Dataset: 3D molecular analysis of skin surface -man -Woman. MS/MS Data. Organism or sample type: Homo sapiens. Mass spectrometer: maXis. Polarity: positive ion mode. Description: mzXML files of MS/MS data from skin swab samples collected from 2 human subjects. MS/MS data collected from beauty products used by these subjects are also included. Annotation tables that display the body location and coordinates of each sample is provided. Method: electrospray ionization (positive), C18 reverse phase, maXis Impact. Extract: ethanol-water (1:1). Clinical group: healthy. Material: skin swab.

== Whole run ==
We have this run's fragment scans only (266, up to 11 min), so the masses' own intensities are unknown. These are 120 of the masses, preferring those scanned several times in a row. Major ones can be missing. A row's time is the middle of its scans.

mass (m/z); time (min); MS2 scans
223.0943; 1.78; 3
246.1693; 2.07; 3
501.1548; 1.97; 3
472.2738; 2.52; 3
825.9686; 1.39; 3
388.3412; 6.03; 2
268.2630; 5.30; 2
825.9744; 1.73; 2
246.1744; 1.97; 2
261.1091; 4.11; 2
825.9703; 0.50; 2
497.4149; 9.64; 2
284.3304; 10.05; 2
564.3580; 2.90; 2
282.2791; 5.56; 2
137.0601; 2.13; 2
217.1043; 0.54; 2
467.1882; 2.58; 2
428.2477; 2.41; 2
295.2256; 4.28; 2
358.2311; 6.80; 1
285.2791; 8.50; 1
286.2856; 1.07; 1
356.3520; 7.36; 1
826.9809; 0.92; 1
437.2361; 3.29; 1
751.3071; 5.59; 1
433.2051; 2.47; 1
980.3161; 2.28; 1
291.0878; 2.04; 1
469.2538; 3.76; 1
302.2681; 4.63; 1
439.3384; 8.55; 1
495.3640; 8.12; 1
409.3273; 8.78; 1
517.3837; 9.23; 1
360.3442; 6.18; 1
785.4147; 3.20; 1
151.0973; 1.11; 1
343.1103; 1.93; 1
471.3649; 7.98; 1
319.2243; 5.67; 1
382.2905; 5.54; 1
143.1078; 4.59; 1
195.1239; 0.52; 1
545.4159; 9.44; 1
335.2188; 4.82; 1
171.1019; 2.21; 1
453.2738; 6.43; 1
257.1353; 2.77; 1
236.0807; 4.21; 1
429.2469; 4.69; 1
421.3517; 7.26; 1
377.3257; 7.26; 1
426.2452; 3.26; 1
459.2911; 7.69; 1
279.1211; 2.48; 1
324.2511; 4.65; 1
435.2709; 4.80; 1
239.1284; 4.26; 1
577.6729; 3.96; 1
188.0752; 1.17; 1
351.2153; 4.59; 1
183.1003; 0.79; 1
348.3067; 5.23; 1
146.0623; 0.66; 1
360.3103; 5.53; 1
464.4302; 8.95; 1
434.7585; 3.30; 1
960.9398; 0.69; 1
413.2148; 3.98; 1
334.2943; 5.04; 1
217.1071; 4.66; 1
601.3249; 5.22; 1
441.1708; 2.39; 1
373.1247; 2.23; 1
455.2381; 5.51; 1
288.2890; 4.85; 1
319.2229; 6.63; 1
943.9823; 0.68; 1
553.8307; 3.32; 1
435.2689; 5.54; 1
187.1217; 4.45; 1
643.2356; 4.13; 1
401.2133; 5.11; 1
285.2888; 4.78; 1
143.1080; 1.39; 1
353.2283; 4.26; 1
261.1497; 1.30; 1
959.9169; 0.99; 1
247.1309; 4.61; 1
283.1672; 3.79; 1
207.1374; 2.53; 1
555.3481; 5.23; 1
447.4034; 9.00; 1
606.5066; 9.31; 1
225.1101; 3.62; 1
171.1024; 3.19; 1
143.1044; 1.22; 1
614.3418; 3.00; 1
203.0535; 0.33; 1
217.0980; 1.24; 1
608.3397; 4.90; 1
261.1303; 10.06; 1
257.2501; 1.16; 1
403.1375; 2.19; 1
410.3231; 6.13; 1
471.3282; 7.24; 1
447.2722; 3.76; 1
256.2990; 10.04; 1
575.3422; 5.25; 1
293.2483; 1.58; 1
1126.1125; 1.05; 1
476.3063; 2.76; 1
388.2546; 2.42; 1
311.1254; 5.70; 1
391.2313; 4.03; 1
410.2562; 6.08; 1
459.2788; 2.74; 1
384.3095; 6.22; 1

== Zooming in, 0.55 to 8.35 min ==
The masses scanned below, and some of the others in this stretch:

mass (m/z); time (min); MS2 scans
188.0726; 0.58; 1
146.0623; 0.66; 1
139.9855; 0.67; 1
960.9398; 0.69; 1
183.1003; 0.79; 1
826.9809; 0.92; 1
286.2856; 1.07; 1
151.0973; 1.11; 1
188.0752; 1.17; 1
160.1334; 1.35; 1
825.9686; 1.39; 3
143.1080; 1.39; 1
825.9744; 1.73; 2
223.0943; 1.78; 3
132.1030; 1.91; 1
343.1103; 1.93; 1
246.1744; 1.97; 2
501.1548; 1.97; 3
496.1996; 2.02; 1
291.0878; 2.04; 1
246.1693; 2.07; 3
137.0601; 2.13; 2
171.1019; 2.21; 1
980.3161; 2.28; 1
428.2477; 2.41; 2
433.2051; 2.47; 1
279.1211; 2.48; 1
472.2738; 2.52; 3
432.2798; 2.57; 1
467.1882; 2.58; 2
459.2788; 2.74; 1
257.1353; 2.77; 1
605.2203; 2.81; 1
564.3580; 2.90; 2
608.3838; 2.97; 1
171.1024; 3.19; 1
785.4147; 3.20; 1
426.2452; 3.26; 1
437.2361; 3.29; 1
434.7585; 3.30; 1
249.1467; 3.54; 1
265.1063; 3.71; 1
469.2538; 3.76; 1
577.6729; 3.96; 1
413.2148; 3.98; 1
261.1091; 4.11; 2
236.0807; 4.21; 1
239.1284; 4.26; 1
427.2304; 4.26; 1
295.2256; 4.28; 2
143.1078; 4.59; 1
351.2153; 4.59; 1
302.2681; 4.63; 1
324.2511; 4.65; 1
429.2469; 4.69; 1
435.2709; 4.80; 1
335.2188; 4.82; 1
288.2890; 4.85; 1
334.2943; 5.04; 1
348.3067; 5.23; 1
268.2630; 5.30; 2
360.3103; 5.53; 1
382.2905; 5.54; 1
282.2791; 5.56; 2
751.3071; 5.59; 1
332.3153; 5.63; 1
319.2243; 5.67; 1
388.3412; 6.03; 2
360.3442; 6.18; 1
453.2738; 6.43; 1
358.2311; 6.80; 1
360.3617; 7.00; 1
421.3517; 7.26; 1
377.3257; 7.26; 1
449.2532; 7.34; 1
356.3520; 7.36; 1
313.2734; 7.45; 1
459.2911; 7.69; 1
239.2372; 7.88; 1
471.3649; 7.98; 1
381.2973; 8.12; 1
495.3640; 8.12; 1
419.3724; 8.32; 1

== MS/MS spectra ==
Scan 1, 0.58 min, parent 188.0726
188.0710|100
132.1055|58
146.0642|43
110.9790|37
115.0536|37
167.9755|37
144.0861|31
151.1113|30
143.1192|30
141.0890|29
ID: Tentative composition C11H10NO2+. This scan alone may not settle the call. Much of the strong signal is not assigned to this ion.

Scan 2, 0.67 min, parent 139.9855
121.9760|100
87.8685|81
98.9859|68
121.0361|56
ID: Reads as inorganic or metal-containing ion.

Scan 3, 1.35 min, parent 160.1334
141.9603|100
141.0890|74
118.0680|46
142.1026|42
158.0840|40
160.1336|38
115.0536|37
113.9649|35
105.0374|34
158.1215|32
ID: Tentative composition C8H18NO2+. Much of the strong signal is not assigned to this ion.

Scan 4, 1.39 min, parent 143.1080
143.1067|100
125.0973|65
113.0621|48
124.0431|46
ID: Tentative composition C8H15O2+.

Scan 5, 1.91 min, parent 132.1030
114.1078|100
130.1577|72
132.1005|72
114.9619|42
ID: Tentative composition C6H14NO2+.

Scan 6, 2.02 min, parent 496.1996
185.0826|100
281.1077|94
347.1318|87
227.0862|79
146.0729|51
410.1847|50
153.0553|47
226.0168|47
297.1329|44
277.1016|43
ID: Tentative composition C20H34NO13+. This scan alone may not settle the call.
Peak formulas, by exact mass: 153.0553: C8H9O3+ | 185.0826: C9H13O4+ | 227.0862: C18H11+ | 297.1329: C15H21O6+ | 347.1318: C15H23O9+

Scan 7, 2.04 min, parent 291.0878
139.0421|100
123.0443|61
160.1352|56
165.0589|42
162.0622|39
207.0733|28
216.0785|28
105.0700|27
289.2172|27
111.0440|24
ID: Tentative composition C15H15O6+. Much of the strong signal is not assigned to this ion.

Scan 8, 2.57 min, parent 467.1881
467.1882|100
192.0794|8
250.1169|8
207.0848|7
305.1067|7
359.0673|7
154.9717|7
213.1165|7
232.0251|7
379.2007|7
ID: Tentative composition C21H32NaO10+. This ion alone may not settle the call.

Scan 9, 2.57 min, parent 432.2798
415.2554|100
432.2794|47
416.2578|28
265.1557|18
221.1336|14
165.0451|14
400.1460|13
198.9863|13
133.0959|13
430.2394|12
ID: [M+NH4]+ of C18H38O10, probably Nonaethylene glycol, OCCOCCOCCOCCOCCOCCOCCOCCOCCO. Likely class: Organooxygen compounds. This scan alone may not settle the call.
Possible structures for C18H38O10 [M+NH4]+ (probability): 0.79 Nonaethylene glycol, OCCOCCOCCOCCOCCOCCOCCOCCOCCO | 0.21 none of these
Peak formulas, by exact mass: 221.1336: C17H17+ | 415.2554: C18H39O10+ (loss of NH3) | 432.2794: precursor

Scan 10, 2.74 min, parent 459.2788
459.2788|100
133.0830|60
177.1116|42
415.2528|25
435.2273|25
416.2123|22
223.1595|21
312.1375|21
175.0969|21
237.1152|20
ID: Tentative composition C20H43O11+. Much of the strong signal is not assigned to this ion.

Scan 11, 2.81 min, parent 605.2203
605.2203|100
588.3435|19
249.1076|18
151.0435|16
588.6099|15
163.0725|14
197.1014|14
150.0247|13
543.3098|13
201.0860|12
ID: Tentative composition C28H38NaO13+. This scan alone may not settle the call.

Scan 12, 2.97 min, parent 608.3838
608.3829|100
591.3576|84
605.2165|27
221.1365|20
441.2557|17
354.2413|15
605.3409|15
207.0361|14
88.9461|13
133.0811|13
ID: Tentative composition C26H58NO14+. This ion alone may not settle the call. Much of the strong signal is not assigned to this ion.

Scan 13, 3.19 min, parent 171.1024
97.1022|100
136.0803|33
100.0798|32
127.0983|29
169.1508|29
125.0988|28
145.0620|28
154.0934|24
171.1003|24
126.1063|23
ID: Tentative composition C9H15O3+. This ion alone may not settle the call. Much of the strong signal is not assigned to this ion.

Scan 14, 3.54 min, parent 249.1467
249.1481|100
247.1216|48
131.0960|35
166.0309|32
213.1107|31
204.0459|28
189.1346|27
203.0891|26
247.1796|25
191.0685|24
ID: Tentative composition C13H22NaO3+. This ion alone may not settle the call. Much of the strong signal is not assigned to this ion.

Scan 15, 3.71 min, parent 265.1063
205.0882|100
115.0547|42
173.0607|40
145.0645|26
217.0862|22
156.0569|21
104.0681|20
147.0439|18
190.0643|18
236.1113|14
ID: Tentative composition C14H17O5+.

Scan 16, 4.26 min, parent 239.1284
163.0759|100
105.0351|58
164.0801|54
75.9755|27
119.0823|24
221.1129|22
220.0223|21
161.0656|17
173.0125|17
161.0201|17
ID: Likely formula C13H18O4 ([M+H]+, ion C13H19O4+).

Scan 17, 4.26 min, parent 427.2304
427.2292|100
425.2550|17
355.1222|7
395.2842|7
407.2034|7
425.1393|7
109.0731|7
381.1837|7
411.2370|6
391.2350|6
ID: Ion formula C20H36NaO8+; adduct and structure open. This ion alone may not settle the call.

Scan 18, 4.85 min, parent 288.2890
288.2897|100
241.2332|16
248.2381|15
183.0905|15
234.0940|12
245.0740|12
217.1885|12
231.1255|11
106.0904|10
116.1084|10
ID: Tentative composition C17H38NO2+. This scan alone may not settle the call.

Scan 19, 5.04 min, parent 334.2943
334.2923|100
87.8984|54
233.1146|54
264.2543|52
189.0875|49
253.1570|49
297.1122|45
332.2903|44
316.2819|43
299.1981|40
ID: Tentative composition C18H40NO4+. This ion alone may not settle the call. Much of the strong signal is not assigned to this ion.

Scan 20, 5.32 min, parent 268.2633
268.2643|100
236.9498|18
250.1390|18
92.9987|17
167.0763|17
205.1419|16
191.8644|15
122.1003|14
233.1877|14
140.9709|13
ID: Tentative composition C17H34NO+. This ion alone may not settle the call. Much of the strong signal is not assigned to this ion.

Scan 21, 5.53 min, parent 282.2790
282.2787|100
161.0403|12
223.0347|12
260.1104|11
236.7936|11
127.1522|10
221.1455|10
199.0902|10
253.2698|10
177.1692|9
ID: Tentative composition C18H36NO+. This scan alone may not settle the call.

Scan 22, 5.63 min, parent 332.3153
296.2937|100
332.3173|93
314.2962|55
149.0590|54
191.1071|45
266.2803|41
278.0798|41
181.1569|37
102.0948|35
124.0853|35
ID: Tentative composition C19H42NO3+. Much of the strong signal is not assigned to this ion.

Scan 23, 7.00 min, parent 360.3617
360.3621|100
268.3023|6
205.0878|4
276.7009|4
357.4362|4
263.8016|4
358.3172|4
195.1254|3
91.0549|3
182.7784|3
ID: [M]+ of C25H46N; a weak lead is Cetalkonium, CCCCCCCCCCCCCCCC[N+](C)(C)Cc1ccccc1 or something close to it.

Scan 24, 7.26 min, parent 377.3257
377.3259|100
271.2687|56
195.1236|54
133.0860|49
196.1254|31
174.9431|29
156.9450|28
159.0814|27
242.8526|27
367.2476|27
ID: Tentative composition C21H45O5+. Much of the strong signal is not assigned to this ion.

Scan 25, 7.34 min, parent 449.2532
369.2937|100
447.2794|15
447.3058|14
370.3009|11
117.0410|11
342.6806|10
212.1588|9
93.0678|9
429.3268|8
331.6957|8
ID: Ion formula C20H42NaO7S+; adduct and structure open. This scan alone may not settle the call. Much of the strong signal is not assigned to this ion.

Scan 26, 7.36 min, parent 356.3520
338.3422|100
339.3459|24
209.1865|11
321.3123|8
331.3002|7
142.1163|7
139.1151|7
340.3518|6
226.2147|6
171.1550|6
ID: Ion formula C22H46NO2+; adduct and structure open.
Peak formulas, by exact mass: 226.2147: C14H28NO+ | 321.3123: C22H41O+ (loss of H2O + NH3) | 338.3422: C22H44NO+ (loss of H2O)

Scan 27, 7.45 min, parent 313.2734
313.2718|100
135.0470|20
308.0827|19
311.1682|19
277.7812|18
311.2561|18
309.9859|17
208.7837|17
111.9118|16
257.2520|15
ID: Tentative composition C19H37O3+. This ion alone may not settle the call.

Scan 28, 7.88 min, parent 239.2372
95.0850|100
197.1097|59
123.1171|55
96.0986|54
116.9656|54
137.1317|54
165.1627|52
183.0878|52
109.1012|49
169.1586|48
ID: Tentative composition C16H31O+. This ion alone may not settle the call.

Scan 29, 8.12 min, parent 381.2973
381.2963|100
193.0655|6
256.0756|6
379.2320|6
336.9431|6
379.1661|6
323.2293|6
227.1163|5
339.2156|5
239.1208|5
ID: Ion formula C21H42NaO4+; adduct and structure open. This ion alone may not settle the call.

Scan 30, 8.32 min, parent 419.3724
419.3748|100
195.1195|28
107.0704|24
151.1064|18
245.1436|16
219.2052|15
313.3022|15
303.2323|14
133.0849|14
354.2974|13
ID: Tentative composition C24H51O5+. This scan alone may not settle the call. Much of the strong signal is not assigned to this ion.

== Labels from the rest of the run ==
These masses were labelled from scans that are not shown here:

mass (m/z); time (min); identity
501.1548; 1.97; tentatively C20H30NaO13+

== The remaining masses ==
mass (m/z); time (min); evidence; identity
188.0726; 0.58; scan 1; tentatively C11H10NO2+ (the spectrum may be mixed)
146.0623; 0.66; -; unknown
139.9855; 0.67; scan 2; probably an inorganic or metal-containing ion
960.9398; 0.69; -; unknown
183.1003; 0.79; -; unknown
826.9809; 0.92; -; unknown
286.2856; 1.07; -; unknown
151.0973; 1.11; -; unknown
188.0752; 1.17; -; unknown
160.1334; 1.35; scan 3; tentatively C8H18NO2+ (the spectrum may be mixed)
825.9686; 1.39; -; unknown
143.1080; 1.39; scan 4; tentatively C8H15O2+
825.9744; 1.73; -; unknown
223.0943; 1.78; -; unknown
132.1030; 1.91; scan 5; tentatively C6H14NO2+
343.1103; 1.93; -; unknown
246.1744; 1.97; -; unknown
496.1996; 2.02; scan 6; tentatively C20H34NO13+
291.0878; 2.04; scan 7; tentatively C15H15O6+ (the spectrum may be mixed)
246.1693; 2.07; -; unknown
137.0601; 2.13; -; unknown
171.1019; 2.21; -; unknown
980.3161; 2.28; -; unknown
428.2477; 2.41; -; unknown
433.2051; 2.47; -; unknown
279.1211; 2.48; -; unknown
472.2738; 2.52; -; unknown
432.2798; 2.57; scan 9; likely Nonaethylene glycol, C18H38O10 [M+NH4]+, usually a lab contaminant
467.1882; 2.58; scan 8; tentatively C21H32NaO10+
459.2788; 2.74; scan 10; tentatively C20H43O11+ (the spectrum may be mixed)
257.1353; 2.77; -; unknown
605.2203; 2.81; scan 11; tentatively C28H38NaO13+
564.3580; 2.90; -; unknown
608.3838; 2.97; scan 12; tentatively C26H58NO14+ (the spectrum may be mixed)
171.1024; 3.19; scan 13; tentatively C9H15O3+ (the spectrum may be mixed)
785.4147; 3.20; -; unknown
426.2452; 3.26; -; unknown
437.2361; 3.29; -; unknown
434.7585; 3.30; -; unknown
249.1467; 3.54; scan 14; tentatively C13H22NaO3+ (the spectrum may be mixed)
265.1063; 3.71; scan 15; tentatively C14H17O5+
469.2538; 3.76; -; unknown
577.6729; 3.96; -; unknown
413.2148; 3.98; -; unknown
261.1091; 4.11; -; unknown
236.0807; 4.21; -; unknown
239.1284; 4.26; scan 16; probably C13H18O4 [M+H]+
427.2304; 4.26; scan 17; probably C20H36NaO8+
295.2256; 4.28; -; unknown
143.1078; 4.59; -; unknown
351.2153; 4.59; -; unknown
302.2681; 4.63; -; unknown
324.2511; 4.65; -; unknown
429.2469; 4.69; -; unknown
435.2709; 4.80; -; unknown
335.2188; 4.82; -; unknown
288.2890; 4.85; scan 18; tentatively C17H38NO2+
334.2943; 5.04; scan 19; tentatively C18H40NO4+ (the spectrum may be mixed)
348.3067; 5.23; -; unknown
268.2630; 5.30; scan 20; tentatively C17H34NO+ (the spectrum may be mixed)
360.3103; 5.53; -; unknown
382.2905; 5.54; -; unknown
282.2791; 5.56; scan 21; tentatively C18H36NO+
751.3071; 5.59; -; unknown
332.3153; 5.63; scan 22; tentatively C19H42NO3+ (the spectrum may be mixed)
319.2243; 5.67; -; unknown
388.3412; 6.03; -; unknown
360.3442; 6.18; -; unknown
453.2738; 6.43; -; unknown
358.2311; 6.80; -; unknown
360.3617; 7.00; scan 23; tentatively Cetalkonium or an isomer, C25H46N [M]+, usually a lab contaminant
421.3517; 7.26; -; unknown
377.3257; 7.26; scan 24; tentatively C21H45O5+ (the spectrum may be mixed)
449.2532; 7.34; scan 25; probably C20H42NaO7S+ (the spectrum may be mixed)
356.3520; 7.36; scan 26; C22H46NO2+
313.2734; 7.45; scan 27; tentatively C19H37O3+
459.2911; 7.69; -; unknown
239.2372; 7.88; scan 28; tentatively C16H31O+
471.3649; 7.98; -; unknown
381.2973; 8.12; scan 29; probably C21H42NaO4+
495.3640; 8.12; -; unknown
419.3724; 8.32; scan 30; tentatively C24H51O5+ (the spectrum may be mixed)